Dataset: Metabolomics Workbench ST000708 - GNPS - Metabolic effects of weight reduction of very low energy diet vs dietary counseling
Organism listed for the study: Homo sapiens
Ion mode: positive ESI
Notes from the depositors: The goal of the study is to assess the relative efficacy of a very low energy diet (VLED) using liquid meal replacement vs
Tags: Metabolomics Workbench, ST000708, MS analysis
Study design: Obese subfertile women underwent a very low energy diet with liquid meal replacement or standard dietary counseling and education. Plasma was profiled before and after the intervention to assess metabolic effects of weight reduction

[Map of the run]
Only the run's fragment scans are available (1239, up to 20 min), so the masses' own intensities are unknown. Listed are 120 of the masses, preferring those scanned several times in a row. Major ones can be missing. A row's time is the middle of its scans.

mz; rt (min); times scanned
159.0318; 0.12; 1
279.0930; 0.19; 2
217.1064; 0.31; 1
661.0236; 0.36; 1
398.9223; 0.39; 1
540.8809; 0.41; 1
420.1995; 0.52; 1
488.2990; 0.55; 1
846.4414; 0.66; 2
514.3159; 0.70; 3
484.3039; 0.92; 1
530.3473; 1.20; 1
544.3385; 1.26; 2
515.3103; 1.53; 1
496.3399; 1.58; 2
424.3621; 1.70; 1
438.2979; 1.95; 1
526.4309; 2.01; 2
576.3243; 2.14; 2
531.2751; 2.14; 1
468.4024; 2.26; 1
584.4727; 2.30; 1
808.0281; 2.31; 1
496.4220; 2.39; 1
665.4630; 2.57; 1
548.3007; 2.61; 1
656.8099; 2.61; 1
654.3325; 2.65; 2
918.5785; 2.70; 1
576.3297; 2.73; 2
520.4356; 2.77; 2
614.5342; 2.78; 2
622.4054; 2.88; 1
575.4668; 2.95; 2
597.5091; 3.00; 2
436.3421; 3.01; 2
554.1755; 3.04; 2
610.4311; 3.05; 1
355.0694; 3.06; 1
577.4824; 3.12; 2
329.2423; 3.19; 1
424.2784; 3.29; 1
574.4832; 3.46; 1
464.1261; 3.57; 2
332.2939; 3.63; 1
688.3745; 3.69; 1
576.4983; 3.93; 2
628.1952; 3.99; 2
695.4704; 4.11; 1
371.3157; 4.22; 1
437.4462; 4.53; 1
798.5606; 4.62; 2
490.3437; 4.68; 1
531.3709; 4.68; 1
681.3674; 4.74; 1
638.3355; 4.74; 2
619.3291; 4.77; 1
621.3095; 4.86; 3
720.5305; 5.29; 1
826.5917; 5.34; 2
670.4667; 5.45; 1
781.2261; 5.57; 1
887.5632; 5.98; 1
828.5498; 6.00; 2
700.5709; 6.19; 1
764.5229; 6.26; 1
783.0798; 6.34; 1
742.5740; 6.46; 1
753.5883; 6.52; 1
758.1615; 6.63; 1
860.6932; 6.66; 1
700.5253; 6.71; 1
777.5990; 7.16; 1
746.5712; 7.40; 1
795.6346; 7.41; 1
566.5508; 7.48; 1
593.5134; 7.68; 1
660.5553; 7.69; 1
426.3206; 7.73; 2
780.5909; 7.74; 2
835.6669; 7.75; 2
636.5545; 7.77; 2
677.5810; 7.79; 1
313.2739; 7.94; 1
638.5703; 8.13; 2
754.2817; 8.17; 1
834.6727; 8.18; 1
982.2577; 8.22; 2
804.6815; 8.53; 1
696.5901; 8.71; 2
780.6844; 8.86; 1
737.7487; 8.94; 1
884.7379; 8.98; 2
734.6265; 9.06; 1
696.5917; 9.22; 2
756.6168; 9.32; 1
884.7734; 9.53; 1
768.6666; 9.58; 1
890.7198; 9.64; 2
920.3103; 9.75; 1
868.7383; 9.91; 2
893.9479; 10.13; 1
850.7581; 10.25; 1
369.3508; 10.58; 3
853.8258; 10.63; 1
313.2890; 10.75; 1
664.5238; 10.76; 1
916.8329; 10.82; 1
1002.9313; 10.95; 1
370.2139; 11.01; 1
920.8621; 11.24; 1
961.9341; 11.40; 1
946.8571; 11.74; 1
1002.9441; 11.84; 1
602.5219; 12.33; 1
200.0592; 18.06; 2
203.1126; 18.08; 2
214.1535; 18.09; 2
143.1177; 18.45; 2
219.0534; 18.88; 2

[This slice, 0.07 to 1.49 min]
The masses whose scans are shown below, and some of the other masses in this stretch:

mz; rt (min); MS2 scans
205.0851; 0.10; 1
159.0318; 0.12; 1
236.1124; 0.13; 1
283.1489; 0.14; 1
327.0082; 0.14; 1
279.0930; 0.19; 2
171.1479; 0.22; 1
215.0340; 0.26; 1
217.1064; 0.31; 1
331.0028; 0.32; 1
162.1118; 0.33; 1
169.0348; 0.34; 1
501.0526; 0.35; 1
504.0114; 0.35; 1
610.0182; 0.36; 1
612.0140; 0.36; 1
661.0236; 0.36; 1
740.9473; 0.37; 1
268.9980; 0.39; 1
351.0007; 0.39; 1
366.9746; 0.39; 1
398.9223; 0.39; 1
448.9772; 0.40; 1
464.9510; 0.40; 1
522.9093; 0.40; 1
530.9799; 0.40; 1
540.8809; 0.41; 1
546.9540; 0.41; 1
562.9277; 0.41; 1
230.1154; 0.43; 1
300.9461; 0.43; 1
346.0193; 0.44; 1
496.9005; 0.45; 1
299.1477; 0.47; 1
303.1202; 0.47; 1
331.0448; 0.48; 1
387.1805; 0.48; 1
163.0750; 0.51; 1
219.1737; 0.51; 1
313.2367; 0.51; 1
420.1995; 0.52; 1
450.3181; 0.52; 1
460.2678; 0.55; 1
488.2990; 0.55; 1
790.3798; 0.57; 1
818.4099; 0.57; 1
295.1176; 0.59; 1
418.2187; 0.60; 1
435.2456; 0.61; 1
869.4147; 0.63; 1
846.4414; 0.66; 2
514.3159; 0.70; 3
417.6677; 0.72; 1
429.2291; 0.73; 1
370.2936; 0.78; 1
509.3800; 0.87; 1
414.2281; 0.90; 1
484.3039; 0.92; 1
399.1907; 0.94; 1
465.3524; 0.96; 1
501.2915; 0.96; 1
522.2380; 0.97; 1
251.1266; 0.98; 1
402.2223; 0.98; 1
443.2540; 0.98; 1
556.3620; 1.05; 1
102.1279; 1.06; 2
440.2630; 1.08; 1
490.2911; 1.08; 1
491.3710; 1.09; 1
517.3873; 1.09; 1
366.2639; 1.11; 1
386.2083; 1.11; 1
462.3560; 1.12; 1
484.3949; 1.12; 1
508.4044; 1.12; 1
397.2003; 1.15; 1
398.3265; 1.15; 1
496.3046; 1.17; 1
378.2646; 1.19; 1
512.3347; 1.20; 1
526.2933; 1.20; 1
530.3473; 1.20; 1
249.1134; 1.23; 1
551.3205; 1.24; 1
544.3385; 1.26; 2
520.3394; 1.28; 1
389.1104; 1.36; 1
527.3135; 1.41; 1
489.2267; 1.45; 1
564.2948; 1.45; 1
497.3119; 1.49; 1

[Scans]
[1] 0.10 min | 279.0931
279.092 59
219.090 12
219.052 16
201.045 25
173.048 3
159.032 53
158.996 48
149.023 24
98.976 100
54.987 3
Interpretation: Ion formula C18H16OP+; adduct and structure open. Some main peaks are unassigned, so the spectrum may be mixed.

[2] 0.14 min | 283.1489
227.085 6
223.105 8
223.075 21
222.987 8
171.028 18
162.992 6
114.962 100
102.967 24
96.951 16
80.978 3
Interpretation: Tentative composition C12H28O3PS+. Likely class: Organic phosphoric acids and derivatives.
Peaks: 114.962 H4O3PS+ (C12H24 lost); 227.085 C8H20O3PS+ (C4H8 lost)

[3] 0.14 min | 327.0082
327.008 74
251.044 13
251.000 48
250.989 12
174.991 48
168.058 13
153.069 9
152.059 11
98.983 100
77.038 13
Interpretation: Tentative composition C9H19Cl3O4P+.
Chance of each structure for C9H18Cl3O4P [M+H]+: Tris(2-chloropropyl) phosphate, CC(Cl)COP(=O)(OCC(C)Cl)OCC(C)Cl, p=0.18; Tris(1-chloro-2-propyl)phosphate, CC(CCl)OP(=O)(OC(C)CCl)OC(C)CCl, p=0.17; bis(1-chloropropan-2-yl) 2-chloropropyl phosphate, CC(Cl)COP(=O)(OC(C)CCl)OC(C)CCl, p=0.06; 1-chloropropan-2-yl bis(2-chloropropyl) phosphate, CC(Cl)COP(=O)(OCC(C)Cl)OC(C)CCl, p=0.04; Tris(3-chloropropyl) phosphate, O=P(OCCCCl)(OCCCCl)OCCCCl, p=0.04; other, p=0.51
Peaks: 77.038 C6H5+; 174.991 C3H9ClO4P+ (C6H10Cl2 lost); 327.008 C9H19Cl3O4P+ precursor

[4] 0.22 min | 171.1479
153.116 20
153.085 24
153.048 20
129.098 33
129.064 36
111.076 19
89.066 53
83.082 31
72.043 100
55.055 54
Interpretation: By mass alone: 55.055 C4H7+.

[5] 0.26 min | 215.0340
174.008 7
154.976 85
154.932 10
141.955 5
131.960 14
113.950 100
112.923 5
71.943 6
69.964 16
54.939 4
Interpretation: Likely inorganic or metal-containing ion.

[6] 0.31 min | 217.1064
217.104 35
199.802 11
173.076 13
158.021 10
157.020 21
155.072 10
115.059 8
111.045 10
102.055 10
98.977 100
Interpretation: Tentative composition C10H17O5+. The call may need more than this one scan. Some main peaks are unassigned, so the spectrum may be mixed.

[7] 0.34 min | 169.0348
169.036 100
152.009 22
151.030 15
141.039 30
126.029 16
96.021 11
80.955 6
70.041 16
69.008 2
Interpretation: Losses from the precursor: NH3 to 152.009, CO to 141.039, HNCO to 126.029. By mass alone: 69.008 C2HN2O+.

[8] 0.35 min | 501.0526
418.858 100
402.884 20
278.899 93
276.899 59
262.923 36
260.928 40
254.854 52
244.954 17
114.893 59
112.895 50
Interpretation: Likely inorganic or metal-containing ion.

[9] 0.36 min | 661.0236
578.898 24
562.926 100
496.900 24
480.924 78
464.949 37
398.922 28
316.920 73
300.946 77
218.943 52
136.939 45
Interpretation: Likely inorganic or metal-containing ion.

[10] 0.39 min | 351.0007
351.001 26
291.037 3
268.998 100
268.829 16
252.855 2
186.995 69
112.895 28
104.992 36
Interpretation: Likely salt cluster ion: C8H12O8Na5+.

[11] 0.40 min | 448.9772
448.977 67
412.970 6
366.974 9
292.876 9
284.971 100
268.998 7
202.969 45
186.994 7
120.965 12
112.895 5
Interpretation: Likely inorganic or metal-containing ion.

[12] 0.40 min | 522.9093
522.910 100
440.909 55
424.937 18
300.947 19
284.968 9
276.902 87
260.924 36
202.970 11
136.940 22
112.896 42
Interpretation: Likely inorganic or metal-containing ion.

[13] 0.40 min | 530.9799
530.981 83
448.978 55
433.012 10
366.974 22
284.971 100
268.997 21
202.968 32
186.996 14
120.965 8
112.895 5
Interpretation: Likely inorganic or metal-containing ion.

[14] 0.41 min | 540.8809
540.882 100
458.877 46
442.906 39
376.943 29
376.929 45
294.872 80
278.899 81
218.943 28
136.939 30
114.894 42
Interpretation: Likely inorganic or metal-containing ion.

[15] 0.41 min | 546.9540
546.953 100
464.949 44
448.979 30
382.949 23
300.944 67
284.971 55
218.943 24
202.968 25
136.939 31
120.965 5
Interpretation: Likely inorganic or metal-containing ion.

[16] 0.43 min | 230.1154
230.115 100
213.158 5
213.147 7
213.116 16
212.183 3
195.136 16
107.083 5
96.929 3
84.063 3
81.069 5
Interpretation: By mass alone: 81.069 C6H9+.

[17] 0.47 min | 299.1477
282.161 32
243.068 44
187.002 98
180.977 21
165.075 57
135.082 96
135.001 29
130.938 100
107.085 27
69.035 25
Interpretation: By mass alone: 107.085 C8H11+.

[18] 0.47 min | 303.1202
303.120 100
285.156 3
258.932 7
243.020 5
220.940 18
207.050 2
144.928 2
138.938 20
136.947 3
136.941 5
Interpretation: Ion formula C15H20NaO5+; adduct and structure open. This ion alone may not settle the call.

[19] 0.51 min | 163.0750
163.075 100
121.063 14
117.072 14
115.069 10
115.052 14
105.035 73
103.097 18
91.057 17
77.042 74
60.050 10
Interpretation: Tentative composition C10H11O2+. May be an in-source fragment.

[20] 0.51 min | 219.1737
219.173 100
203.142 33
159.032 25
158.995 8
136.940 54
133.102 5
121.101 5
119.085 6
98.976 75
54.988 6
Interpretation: Ion formula C15H23O+; adduct and structure open. Some main peaks are unassigned, so the spectrum may be mixed.

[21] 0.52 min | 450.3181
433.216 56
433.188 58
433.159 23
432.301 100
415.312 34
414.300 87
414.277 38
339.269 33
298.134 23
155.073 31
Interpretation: Tentative composition C26H44NO5+. A better scan would help confirm this.

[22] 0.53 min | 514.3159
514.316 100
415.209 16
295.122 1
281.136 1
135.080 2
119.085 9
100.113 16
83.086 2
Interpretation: Tentative formulas, best first: C30H44NO6+, score 0.62. Assuming C30H44NO6+: assigned product ions: 415.209 C24H31O6+, 281.136 C15H21O5+, 135.080 C9H11O+, 119.085 C9H11+, 100.113 C6H14N+, 83.086 C6H11+.

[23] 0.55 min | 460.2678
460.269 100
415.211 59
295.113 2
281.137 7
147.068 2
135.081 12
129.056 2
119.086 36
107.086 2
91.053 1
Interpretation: Tentative composition C26H38NO6+.
Peaks: 119.086 C9H11+; 135.081 C9H11O+; 281.137 C15H21O5+ (C11H17NO lost); 415.211 C24H31O6+ (C2H7N lost); 460.269 C26H38NO6+ precursor

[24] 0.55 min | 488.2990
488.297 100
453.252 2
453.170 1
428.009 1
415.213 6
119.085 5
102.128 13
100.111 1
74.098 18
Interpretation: By mass alone: 119.085 C9H11+, 102.128 C6H16N+, 100.111 C6H14N+.

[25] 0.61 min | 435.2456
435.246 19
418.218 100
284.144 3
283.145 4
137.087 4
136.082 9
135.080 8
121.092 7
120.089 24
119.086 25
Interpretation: Losses from the precursor: NH3 to 418.218. By mass alone: 119.086 C9H11+.

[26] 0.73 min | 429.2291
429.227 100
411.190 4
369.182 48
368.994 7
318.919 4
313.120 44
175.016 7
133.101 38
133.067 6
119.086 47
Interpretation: By mass alone: 133.101 C10H13+, 119.086 C9H11+.

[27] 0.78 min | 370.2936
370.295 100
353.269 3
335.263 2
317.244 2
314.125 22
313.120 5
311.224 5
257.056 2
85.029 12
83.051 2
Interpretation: Tentative composition C21H40NO4+. The call may need more than this one scan.

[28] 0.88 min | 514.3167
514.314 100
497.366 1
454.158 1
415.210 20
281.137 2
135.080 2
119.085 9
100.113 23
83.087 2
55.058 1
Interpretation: Tentative formulas, best first: C30H44NO6+, score 0.49. By mass alone: 119.085 C9H11+, 100.113 C6H14N+.

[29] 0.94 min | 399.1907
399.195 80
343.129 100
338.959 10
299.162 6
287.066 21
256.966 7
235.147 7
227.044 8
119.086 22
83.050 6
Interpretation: Tentative formulas, best first: C22H27N2O5+, score 0.48. Losses from the precursor: C4H8 to 343.129. By mass alone: 119.086 C9H11+, 83.050 C5H7O+.

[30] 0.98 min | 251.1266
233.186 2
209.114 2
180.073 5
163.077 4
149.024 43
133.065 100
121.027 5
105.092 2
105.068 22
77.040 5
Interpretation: Tentative composition C12H20NaO4+. The call may need more than this one scan.
Peaks: 121.027 C5H6NaO2+ (C7H14O2 lost); 133.065 C9H9O+

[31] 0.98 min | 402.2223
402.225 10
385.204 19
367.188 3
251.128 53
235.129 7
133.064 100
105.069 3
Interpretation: Tentative formulas, best first: C18H32N3O7+, score 0.15.

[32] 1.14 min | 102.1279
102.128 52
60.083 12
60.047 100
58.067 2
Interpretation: Tentative composition C6H16N+.

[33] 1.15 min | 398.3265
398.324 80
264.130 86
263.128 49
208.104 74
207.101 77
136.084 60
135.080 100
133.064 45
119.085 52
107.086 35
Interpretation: Tentative composition C23H44NO4+.

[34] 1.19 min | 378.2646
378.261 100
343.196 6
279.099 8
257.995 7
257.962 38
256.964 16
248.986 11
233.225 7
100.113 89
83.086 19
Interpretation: Tentative composition C22H36NO4+. A better scan would help confirm this.

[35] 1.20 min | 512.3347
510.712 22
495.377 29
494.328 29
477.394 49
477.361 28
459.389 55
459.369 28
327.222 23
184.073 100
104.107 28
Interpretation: Tentative composition C24H51NO8P+.

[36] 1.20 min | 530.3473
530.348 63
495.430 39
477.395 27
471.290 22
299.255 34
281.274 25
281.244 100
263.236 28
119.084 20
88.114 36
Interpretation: Tentative composition C24H53NO9P+. This ion alone may not settle the call.

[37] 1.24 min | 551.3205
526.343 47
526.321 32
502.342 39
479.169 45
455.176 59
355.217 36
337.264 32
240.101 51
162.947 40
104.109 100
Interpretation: Not annotated.

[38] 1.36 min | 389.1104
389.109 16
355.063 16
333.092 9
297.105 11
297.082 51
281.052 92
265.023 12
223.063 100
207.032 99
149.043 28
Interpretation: Likely siloxane background ion.

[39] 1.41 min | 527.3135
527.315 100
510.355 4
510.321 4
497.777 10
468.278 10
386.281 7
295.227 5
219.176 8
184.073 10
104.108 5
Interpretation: By mass alone: 104.108 C5H14NO+.

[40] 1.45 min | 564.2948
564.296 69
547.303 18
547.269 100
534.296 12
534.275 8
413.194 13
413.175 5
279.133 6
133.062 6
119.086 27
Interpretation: Tentative composition C33H42NO7+.
Peaks: 119.086 C9H11+; 413.194 C24H29O6+ (C9H13NO lost); 547.269 C33H39O7+ (NH3 lost); 564.296 C33H42NO7+ precursor

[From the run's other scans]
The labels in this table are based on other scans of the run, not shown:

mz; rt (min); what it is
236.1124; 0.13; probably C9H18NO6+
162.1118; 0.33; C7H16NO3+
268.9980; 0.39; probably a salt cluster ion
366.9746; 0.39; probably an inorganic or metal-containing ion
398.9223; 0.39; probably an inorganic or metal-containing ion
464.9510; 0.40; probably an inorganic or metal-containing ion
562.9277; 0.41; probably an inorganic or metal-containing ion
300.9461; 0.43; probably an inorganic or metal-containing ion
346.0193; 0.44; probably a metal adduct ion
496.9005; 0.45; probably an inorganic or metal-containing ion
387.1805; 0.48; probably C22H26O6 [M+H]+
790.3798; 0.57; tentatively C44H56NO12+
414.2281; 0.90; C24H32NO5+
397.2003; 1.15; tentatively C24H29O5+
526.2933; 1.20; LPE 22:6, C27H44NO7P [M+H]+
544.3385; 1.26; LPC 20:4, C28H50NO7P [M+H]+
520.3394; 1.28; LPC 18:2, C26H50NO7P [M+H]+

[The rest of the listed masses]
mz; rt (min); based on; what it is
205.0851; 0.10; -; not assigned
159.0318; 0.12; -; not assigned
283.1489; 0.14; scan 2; tentatively C12H28O3PS+
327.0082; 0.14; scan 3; tentatively C9H19Cl3O4P+
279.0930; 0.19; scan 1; probably C18H16OP+ (the spectrum may be mixed)
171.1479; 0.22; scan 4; not assigned
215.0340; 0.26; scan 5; probably an inorganic or metal-containing ion
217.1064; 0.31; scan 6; tentatively C10H17O5+ (the spectrum may be mixed)
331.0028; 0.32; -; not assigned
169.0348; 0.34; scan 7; not assigned
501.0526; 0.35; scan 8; probably an inorganic or metal-containing ion
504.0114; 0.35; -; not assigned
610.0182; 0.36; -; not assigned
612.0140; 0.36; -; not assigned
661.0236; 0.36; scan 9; probably an inorganic or metal-containing ion
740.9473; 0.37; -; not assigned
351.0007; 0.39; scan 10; probably a salt cluster ion
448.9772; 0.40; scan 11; probably an inorganic or metal-containing ion
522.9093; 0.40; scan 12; probably an inorganic or metal-containing ion
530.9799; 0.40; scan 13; probably an inorganic or metal-containing ion
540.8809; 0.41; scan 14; probably an inorganic or metal-containing ion
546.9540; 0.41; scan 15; probably an inorganic or metal-containing ion
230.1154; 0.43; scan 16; not assigned
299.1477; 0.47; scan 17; not assigned
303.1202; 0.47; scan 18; probably C15H20NaO5+
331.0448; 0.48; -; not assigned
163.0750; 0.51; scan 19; tentatively C10H11O2+
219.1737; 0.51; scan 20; probably C15H23O+ (the spectrum may be mixed)
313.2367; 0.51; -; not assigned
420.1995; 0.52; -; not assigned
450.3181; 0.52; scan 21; tentatively C26H44NO5+
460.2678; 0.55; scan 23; tentatively C26H38NO6+
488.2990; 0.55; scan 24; not assigned
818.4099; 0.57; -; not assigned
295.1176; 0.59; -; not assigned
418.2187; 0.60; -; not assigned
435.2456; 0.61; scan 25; not assigned
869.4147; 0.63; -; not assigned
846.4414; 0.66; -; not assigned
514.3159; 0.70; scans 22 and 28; not assigned
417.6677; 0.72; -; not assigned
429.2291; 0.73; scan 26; not assigned
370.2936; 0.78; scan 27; tentatively C21H40NO4+
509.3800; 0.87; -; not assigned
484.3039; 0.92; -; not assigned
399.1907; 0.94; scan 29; not assigned
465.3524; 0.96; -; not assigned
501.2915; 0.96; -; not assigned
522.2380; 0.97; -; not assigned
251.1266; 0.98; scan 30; tentatively C12H20NaO4+
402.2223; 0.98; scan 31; not assigned
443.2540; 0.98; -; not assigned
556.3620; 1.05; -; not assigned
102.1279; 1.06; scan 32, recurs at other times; tentatively C6H16N+ (perhaps background, or a peak's tail)
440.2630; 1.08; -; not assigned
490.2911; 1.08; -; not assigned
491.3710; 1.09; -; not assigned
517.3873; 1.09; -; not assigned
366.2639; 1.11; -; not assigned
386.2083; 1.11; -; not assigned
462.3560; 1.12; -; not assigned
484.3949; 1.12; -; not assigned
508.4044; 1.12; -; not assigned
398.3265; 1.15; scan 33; tentatively C23H44NO4+
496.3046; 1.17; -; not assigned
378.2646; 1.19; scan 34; tentatively C22H36NO4+
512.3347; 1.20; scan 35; tentatively C24H51NO8P+
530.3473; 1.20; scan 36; tentatively C24H53NO9P+
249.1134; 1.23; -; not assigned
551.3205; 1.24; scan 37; not assigned
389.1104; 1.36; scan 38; probably a siloxane background ion
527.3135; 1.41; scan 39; not assigned
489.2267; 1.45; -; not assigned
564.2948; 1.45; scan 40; tentatively C33H42NO7+
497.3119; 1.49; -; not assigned